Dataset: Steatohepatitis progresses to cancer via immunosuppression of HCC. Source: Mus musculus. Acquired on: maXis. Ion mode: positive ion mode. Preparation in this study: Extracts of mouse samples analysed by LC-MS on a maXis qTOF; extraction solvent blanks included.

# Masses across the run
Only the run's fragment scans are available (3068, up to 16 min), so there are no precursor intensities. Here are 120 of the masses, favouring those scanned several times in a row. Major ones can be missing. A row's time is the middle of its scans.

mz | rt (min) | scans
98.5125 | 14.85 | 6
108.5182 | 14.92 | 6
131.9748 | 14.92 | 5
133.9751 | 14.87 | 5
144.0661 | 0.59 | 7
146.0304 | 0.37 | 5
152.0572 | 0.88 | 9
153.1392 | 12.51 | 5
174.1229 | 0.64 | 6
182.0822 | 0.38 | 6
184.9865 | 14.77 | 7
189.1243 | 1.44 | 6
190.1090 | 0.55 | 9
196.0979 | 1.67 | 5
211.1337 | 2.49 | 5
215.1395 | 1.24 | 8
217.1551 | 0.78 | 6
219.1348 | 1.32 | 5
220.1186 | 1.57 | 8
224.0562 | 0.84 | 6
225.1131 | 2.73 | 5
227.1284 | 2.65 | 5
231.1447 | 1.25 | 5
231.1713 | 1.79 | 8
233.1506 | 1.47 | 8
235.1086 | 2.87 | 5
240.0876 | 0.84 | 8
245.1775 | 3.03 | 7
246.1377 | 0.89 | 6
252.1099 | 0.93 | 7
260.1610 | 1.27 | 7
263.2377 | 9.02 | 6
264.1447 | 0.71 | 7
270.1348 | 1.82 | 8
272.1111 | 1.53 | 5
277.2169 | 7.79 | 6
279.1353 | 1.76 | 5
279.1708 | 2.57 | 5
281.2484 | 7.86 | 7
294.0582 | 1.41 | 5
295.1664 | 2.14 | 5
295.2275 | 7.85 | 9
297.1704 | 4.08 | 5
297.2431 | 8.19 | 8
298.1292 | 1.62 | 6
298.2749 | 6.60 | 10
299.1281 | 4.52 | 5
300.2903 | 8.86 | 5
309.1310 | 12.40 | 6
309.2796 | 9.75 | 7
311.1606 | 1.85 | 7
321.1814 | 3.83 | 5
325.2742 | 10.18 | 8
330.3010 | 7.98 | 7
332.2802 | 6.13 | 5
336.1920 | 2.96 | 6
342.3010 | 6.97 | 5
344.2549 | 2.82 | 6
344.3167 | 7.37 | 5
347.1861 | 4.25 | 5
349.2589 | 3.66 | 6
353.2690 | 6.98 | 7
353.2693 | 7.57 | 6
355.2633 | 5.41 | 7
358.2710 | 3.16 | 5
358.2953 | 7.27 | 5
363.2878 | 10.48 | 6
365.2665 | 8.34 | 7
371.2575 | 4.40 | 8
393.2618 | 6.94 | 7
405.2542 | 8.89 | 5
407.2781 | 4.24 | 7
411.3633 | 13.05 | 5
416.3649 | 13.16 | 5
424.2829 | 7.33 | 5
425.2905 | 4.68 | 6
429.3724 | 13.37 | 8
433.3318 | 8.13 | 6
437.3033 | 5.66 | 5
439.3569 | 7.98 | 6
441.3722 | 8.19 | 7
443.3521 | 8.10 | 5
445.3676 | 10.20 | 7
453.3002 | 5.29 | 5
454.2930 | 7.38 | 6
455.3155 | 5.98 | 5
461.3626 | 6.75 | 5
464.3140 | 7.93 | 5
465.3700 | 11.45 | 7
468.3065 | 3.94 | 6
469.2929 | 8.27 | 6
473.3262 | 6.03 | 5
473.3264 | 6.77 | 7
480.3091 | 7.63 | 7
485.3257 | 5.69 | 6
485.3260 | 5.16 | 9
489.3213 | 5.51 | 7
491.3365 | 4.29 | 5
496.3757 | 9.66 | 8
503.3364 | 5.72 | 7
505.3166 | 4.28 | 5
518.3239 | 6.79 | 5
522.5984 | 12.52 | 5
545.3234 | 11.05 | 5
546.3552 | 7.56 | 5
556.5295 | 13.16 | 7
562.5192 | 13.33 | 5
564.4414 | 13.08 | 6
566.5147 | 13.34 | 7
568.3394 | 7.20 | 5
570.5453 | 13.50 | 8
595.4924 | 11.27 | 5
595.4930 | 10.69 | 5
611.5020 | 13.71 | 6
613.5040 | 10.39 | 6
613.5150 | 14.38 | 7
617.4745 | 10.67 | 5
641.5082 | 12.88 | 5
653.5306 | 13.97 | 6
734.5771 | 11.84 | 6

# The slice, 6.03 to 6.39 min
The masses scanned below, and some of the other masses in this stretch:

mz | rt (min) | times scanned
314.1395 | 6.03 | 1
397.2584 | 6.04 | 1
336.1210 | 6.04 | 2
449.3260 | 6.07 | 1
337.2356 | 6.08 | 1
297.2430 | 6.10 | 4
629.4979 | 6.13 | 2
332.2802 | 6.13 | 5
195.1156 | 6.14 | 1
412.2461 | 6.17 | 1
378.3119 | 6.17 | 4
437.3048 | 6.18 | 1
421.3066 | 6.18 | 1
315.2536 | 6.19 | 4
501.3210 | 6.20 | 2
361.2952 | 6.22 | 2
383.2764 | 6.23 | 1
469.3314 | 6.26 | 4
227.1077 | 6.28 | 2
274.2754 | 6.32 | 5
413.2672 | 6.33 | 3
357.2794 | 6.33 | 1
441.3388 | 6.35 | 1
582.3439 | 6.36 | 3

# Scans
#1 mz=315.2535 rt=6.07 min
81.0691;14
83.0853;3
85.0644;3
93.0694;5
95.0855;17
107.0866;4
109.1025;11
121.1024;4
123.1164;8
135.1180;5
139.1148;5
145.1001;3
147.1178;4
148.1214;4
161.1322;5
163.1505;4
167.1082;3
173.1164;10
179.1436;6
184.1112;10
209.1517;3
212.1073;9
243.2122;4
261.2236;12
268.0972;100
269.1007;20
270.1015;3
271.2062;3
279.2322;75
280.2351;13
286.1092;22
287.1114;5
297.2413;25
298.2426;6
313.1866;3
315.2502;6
Ion formula C18H35O4+; adduct and structure open. May be an in-source fragment. Estimated probability 0.98.
Peak formulas, by exact mass:
81.0691 = C6H9+
93.0694 = C7H9+
95.0855 = C7H11+
109.1025 = C8H13+
121.1024 = C9H13+
123.1164 = C9H15+ (loss of C9H20O4)
135.1180 = C10H15+
161.1322 = C12H17+
173.1164 = C9H17O3+ (loss of C9H18O)
243.2122 = C18H27+
261.2236 = C18H29O+ (loss of 3 H2O)
279.2322 = C18H31O2+ (loss of 2 H2O)
297.2413 = C18H33O3+ (loss of H2O)
315.2502 = precursor

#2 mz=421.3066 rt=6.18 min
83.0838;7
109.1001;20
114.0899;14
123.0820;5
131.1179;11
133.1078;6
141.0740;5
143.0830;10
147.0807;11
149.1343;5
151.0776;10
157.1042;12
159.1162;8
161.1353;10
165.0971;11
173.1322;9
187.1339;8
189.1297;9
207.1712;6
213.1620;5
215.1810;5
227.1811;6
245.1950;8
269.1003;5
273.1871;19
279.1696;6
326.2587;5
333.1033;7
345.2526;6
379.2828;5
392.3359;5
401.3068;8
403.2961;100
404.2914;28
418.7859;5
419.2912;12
Tentative composition C24H41N2O4+. Estimated probability 0.87.
Peak formulas, by exact mass:
109.1001 = C8H13+
123.0820 = C8H11O+
131.1179 = C6H15N2O+
143.0830 = C6H11N2O2+
147.0807 = C10H11O+
159.1162 = C12H15+
173.1322 = C13H17+
187.1339 = C10H19O3+
207.1712 = C9H23N2O3+
213.1620 = C11H21N2O2+
215.1810 = C16H23+
227.1811 = C17H23+ (loss of C7H18N2O4)
273.1871 = C18H25O2+ (loss of C6H16N2O2)
279.1696 = C15H23N2O3+ (loss of C9H18O)
345.2526 = C21H33N2O2+ (loss of C3H8O2)
379.2828 = C23H39O4+ (loss of CH2N2)
403.2961 = C24H39N2O3+ (loss of H2O)

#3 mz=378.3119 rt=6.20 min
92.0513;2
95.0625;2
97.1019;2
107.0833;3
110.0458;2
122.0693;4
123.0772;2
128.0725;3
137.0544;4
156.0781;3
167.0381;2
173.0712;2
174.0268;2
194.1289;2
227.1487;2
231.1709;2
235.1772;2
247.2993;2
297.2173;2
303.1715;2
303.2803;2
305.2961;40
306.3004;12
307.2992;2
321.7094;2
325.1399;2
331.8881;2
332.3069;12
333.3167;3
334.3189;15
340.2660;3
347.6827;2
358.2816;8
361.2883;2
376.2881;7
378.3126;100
Likely formula C22H39N3O2 ([M+H]+, ion C22H40N3O2+). Estimated probability 0.90. Likely class: Carboxylic acids and derivatives. A better scan would help confirm this.
Peak formulas, by exact mass:
97.1019 = C7H13+
156.0781 = C6H10N3O2+
173.0712 = C10H9N2O+
194.1289 = C10H16N3O+ (loss of C12H24O)
303.2803 = C20H35N2+ (loss of C2H5NO2)
305.2961 = C20H37N2+ (loss of C2H3NO2)
332.3069 = C21H38N3+ (loss of CH2O2)
361.2883 = C22H37N2O2+ (loss of NH3)
378.3126 = precursor
Ranked candidates for C22H39N3O2 [M+H]+:
CCCCCCCCCCCCCCCC1NC(C(=O)O)Cc2[nH]cnc21 (in silico): 0.17
other: 0.83

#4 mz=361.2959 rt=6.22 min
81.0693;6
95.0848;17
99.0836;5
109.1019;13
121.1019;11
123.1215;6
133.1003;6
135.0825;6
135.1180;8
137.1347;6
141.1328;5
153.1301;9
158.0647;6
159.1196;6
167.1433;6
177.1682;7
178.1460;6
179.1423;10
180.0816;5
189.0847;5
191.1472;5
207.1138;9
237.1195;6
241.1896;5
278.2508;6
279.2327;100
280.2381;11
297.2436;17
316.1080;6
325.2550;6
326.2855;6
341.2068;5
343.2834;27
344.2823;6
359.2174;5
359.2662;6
Tentative composition C20H41O5+. Estimated probability 0.84.
Peak formulas, by exact mass:
81.0693 = C6H9+
95.0848 = C7H11+
109.1019 = C8H13+
121.1019 = C9H13+
133.1003 = C10H13+
135.1180 = C10H15+
167.1433 = C11H19O+
179.1423 = C12H19O+
279.2327 = C18H31O2+
297.2436 = C18H33O3+
343.2834 = C20H39O4+ (loss of H2O)
Ranked candidates for C20H40O5 [M+H]+:
12-ethoxy-9,13-dihydroxyoctadecanoic acid, CCCCCC(O)C(CCC(O)CCCCCCCC(=O)O)OCC: 0.20
ethyl 9,10,18-trihydroxyoctadecanoate, CCOC(=O)CCCCCCCC(O)C(O)CCCCCCCCO: 0.19
ethyl 2,2,3-trihydroxyoctadecanoate, CCCCCCCCCCCCCCCC(O)C(O)(O)C(=O)OCC: 0.11
ethyl 9,10,12-trihydroxyoctadecanoate, CCCCCCC(O)CC(O)C(O)CCCCCCCC(=O)OCC: 0.05
other: 0.45

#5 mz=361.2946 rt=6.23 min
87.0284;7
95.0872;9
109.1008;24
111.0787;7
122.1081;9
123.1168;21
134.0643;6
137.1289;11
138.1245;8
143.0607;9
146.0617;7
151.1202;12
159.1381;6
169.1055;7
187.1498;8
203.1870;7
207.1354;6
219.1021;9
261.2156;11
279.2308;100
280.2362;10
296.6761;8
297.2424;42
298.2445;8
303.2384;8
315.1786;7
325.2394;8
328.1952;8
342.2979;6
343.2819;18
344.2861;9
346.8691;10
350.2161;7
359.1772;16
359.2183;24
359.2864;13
Tentative composition C20H41O5+. Estimated probability 0.83. Likely class: Fatty Acyls.
Peak formulas, by exact mass:
109.1008 = C8H13+
123.1168 = C9H15+
159.1381 = C9H19O2+
187.1498 = C14H19+
279.2308 = C18H31O2+
297.2424 = C18H33O3+
Ranked candidates for C20H40O5 [M+H]+:
12-ethoxy-9,13-dihydroxyoctadecanoic acid, CCCCCC(O)C(CCC(O)CCCCCCCC(=O)O)OCC: 0.17
ethyl 9,10,18-trihydroxyoctadecanoate, CCOC(=O)CCCCCCCC(O)C(O)CCCCCCCCO: 0.15
ethyl 2,2,3-trihydroxyoctadecanoate, CCCCCCCCCCCCCCCC(O)C(O)(O)C(=O)OCC: 0.05
methyl 10,18-dihydroxy-9-methoxyoctadecanoate, COC(=O)CCCCCCCC(OC)C(O)CCCCCCCCO: 0.03
other: 0.60

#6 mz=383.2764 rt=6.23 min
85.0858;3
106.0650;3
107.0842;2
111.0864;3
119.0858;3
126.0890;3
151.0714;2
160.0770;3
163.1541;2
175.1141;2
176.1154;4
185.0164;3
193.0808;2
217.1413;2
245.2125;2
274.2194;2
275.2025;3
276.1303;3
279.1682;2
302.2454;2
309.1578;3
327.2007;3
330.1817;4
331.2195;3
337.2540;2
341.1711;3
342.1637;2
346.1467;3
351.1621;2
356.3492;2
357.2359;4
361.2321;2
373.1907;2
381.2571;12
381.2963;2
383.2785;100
Tentative composition C20H40NaO5+. This ion alone may not settle the call.

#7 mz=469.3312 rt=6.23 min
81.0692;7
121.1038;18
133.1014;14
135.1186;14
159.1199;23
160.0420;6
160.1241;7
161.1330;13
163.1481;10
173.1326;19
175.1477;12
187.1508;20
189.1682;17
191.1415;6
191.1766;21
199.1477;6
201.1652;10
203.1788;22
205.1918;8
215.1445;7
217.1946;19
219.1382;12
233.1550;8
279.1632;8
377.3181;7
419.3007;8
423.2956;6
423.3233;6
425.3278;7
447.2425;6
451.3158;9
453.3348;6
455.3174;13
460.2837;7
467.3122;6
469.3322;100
Tentative composition C30H45O4+.

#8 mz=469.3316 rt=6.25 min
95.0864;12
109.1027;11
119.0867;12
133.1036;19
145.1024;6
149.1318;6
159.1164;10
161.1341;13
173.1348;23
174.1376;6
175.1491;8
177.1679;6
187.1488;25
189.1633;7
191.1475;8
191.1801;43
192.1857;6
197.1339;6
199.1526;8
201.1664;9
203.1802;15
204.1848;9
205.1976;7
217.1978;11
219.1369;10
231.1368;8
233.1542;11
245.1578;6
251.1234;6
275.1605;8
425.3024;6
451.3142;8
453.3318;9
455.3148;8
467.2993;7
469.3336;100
Tentative composition C30H45O4+. Estimated probability 0.84.
Peak formulas, by exact mass:
95.0864 = C7H11+
109.1027 = C8H13+
119.0867 = C9H11+
145.1024 = C11H13+
149.1318 = C11H17+
159.1164 = C12H15+
161.1341 = C12H17+
175.1491 = C13H19+
187.1488 = C14H19+
189.1633 = C14H21+
191.1801 = C14H23+
197.1339 = C15H17+
203.1802 = C15H23+
219.1369 = C14H19O2+
231.1368 = C15H19O2+
233.1542 = C15H21O2+
425.3024 = C28H41O3+ (loss of C2H4O)
455.3148 = C29H43O4+ (loss of CH2)
469.3336 = precursor

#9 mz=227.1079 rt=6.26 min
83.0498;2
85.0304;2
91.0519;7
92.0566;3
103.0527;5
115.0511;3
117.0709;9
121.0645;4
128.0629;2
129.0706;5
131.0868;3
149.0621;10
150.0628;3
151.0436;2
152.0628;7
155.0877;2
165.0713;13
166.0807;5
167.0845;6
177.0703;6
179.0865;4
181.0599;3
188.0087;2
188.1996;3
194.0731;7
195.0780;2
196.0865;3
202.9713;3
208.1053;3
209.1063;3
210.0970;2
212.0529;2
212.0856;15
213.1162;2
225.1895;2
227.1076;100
Tentative composition C15H15O2+.

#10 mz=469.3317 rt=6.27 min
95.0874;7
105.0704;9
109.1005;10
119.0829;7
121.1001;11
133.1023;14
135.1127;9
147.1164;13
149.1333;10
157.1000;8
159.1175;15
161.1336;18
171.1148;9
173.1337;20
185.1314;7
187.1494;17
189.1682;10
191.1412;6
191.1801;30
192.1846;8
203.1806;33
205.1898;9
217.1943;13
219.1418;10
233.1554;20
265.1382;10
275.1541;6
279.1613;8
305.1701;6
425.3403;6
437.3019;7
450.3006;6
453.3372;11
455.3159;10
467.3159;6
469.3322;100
Tentative composition C30H45O4+. Estimated probability 0.84.
Peak formulas, by exact mass:
105.0704 = C8H9+
109.1005 = C8H13+
121.1001 = C9H13+
133.1023 = C10H13+
147.1164 = C11H15+
149.1333 = C11H17+
159.1175 = C12H15+
161.1336 = C12H17+
173.1337 = C13H17+
185.1314 = C14H17+
187.1494 = C14H19+
191.1801 = C14H23+
203.1806 = C15H23+
217.1943 = C16H25+
233.1554 = C15H21O2+
279.1613 = C16H23O4+ (loss of C14H22)
425.3403 = C29H45O2+ (loss of CO2)
455.3159 = C29H43O4+ (loss of CH2)
469.3322 = precursor

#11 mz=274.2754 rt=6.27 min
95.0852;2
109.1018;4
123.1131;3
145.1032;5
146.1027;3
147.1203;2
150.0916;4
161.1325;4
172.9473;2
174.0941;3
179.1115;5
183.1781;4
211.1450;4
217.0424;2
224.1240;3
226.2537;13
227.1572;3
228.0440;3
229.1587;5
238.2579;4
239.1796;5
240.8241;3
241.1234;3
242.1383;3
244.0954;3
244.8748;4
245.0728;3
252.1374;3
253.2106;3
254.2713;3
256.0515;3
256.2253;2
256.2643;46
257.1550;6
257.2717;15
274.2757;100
Tentative composition C16H36NO2+. Estimated probability 0.82.
Peak formulas, by exact mass:
95.0852 = C7H11+
109.1018 = C8H13+
226.2537 = C15H32N+ (loss of CH4O2)
256.2643 = C16H34NO+ (loss of H2O)
274.2757 = precursor

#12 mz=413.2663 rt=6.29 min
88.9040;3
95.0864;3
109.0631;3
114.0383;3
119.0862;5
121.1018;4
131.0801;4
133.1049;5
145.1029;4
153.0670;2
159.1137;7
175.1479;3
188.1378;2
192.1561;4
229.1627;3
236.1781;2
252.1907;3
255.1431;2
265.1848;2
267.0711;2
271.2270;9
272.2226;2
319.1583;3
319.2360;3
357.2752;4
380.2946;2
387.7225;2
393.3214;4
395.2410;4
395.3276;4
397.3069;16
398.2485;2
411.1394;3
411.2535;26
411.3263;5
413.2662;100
Tentative composition C24H38NaO4+.

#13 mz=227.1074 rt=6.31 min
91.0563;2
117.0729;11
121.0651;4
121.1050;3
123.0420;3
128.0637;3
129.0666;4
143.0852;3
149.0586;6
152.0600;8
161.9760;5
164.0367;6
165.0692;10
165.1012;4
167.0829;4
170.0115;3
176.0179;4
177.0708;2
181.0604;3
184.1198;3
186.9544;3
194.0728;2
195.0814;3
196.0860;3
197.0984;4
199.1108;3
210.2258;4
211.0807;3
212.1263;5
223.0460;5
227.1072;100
Likely formula C15H14O2 ([M+H]+, ion C15H15O2+).

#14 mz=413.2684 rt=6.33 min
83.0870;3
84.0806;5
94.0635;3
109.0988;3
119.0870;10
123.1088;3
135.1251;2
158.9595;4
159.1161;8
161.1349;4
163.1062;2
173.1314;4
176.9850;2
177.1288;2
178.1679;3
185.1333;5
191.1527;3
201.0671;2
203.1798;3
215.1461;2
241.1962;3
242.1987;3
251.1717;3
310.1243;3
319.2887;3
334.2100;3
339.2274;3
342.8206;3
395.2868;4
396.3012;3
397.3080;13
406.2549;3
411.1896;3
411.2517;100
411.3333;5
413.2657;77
Tentative composition C24H38NaO4+. A better scan would help confirm this.

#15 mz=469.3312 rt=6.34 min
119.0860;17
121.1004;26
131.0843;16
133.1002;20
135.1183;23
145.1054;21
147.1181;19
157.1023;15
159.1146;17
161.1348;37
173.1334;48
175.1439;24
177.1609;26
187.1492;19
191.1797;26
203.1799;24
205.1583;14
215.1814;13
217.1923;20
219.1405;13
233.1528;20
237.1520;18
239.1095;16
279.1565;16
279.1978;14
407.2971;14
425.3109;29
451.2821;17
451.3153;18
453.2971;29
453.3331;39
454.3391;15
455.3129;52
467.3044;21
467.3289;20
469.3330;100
Ion formula C30H45O4+; adduct and structure open.

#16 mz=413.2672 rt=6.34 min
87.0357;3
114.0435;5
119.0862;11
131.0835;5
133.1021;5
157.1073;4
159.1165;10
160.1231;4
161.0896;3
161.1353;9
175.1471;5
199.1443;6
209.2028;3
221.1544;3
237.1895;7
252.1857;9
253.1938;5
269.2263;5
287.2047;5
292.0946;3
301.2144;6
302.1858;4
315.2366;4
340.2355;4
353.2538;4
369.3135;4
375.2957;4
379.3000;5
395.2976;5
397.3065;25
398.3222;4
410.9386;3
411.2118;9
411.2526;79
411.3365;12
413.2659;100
Tentative composition C24H38NaO4+.

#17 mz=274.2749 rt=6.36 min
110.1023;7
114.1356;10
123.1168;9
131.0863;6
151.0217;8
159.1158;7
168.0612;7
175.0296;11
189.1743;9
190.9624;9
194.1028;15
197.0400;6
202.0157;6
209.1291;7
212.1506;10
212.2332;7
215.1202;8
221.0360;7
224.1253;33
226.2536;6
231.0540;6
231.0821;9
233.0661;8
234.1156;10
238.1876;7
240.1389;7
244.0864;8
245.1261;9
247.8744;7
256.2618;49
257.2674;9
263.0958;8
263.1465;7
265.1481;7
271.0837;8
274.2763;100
Tentative composition C16H36NO2+.

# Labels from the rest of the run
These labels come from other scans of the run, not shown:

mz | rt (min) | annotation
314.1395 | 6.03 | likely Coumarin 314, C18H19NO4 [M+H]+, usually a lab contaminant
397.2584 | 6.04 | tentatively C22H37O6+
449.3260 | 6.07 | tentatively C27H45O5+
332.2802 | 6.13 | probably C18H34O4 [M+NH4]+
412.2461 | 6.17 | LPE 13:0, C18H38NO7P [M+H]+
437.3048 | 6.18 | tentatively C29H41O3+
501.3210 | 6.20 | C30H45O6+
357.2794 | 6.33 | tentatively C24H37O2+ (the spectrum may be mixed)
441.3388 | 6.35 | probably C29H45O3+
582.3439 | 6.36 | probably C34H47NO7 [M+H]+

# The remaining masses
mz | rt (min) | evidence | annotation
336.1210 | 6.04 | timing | probably [M+Na]+ of the molecule that gives 314.1395 (likely Coumarin 314), usually a lab contaminant
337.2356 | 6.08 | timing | probably [M+Na]+ of the molecule that gives 332.2802 (C18H34O4)
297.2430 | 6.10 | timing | probably [M+H-H2O]+ of the molecule that gives 332.2802 (C18H34O4)
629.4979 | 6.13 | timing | probably [2M+H]+ of the molecule that gives 332.2802 (C18H34O4)
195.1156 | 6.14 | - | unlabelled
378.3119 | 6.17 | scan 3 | probably C22H39N3O2 [M+H]+
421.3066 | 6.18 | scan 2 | tentatively C24H41N2O4+
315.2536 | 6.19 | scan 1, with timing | probably [M+H]+ of the molecule that gives 332.2802 (C18H34O4)
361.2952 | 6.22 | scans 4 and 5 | tentatively C20H41O5+
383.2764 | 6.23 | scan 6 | tentatively C20H40NaO5+
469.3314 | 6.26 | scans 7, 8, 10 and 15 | tentatively C30H45O4+
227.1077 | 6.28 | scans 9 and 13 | probably C15H14O2 [M+H]+
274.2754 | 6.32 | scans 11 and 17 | tentatively C16H36NO2+
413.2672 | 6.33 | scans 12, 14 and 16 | tentatively C24H38NaO4+

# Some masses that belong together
- At 6.03 min, 2 masses probably come from one molecule, likely Coumarin 314 (C18H19NO4), usually a lab contaminant: 314.1395 [M+H]+ and 336.1210 [M+Na]+.
- At 6.13 min, 5 masses probably come from one molecule, C18H34O4: 332.2802 [M+NH4]+, 315.2536 [M+H]+, 337.2356 [M+Na]+, 297.2430 [M+H-H2O]+ and 629.4979 [2M+H]+.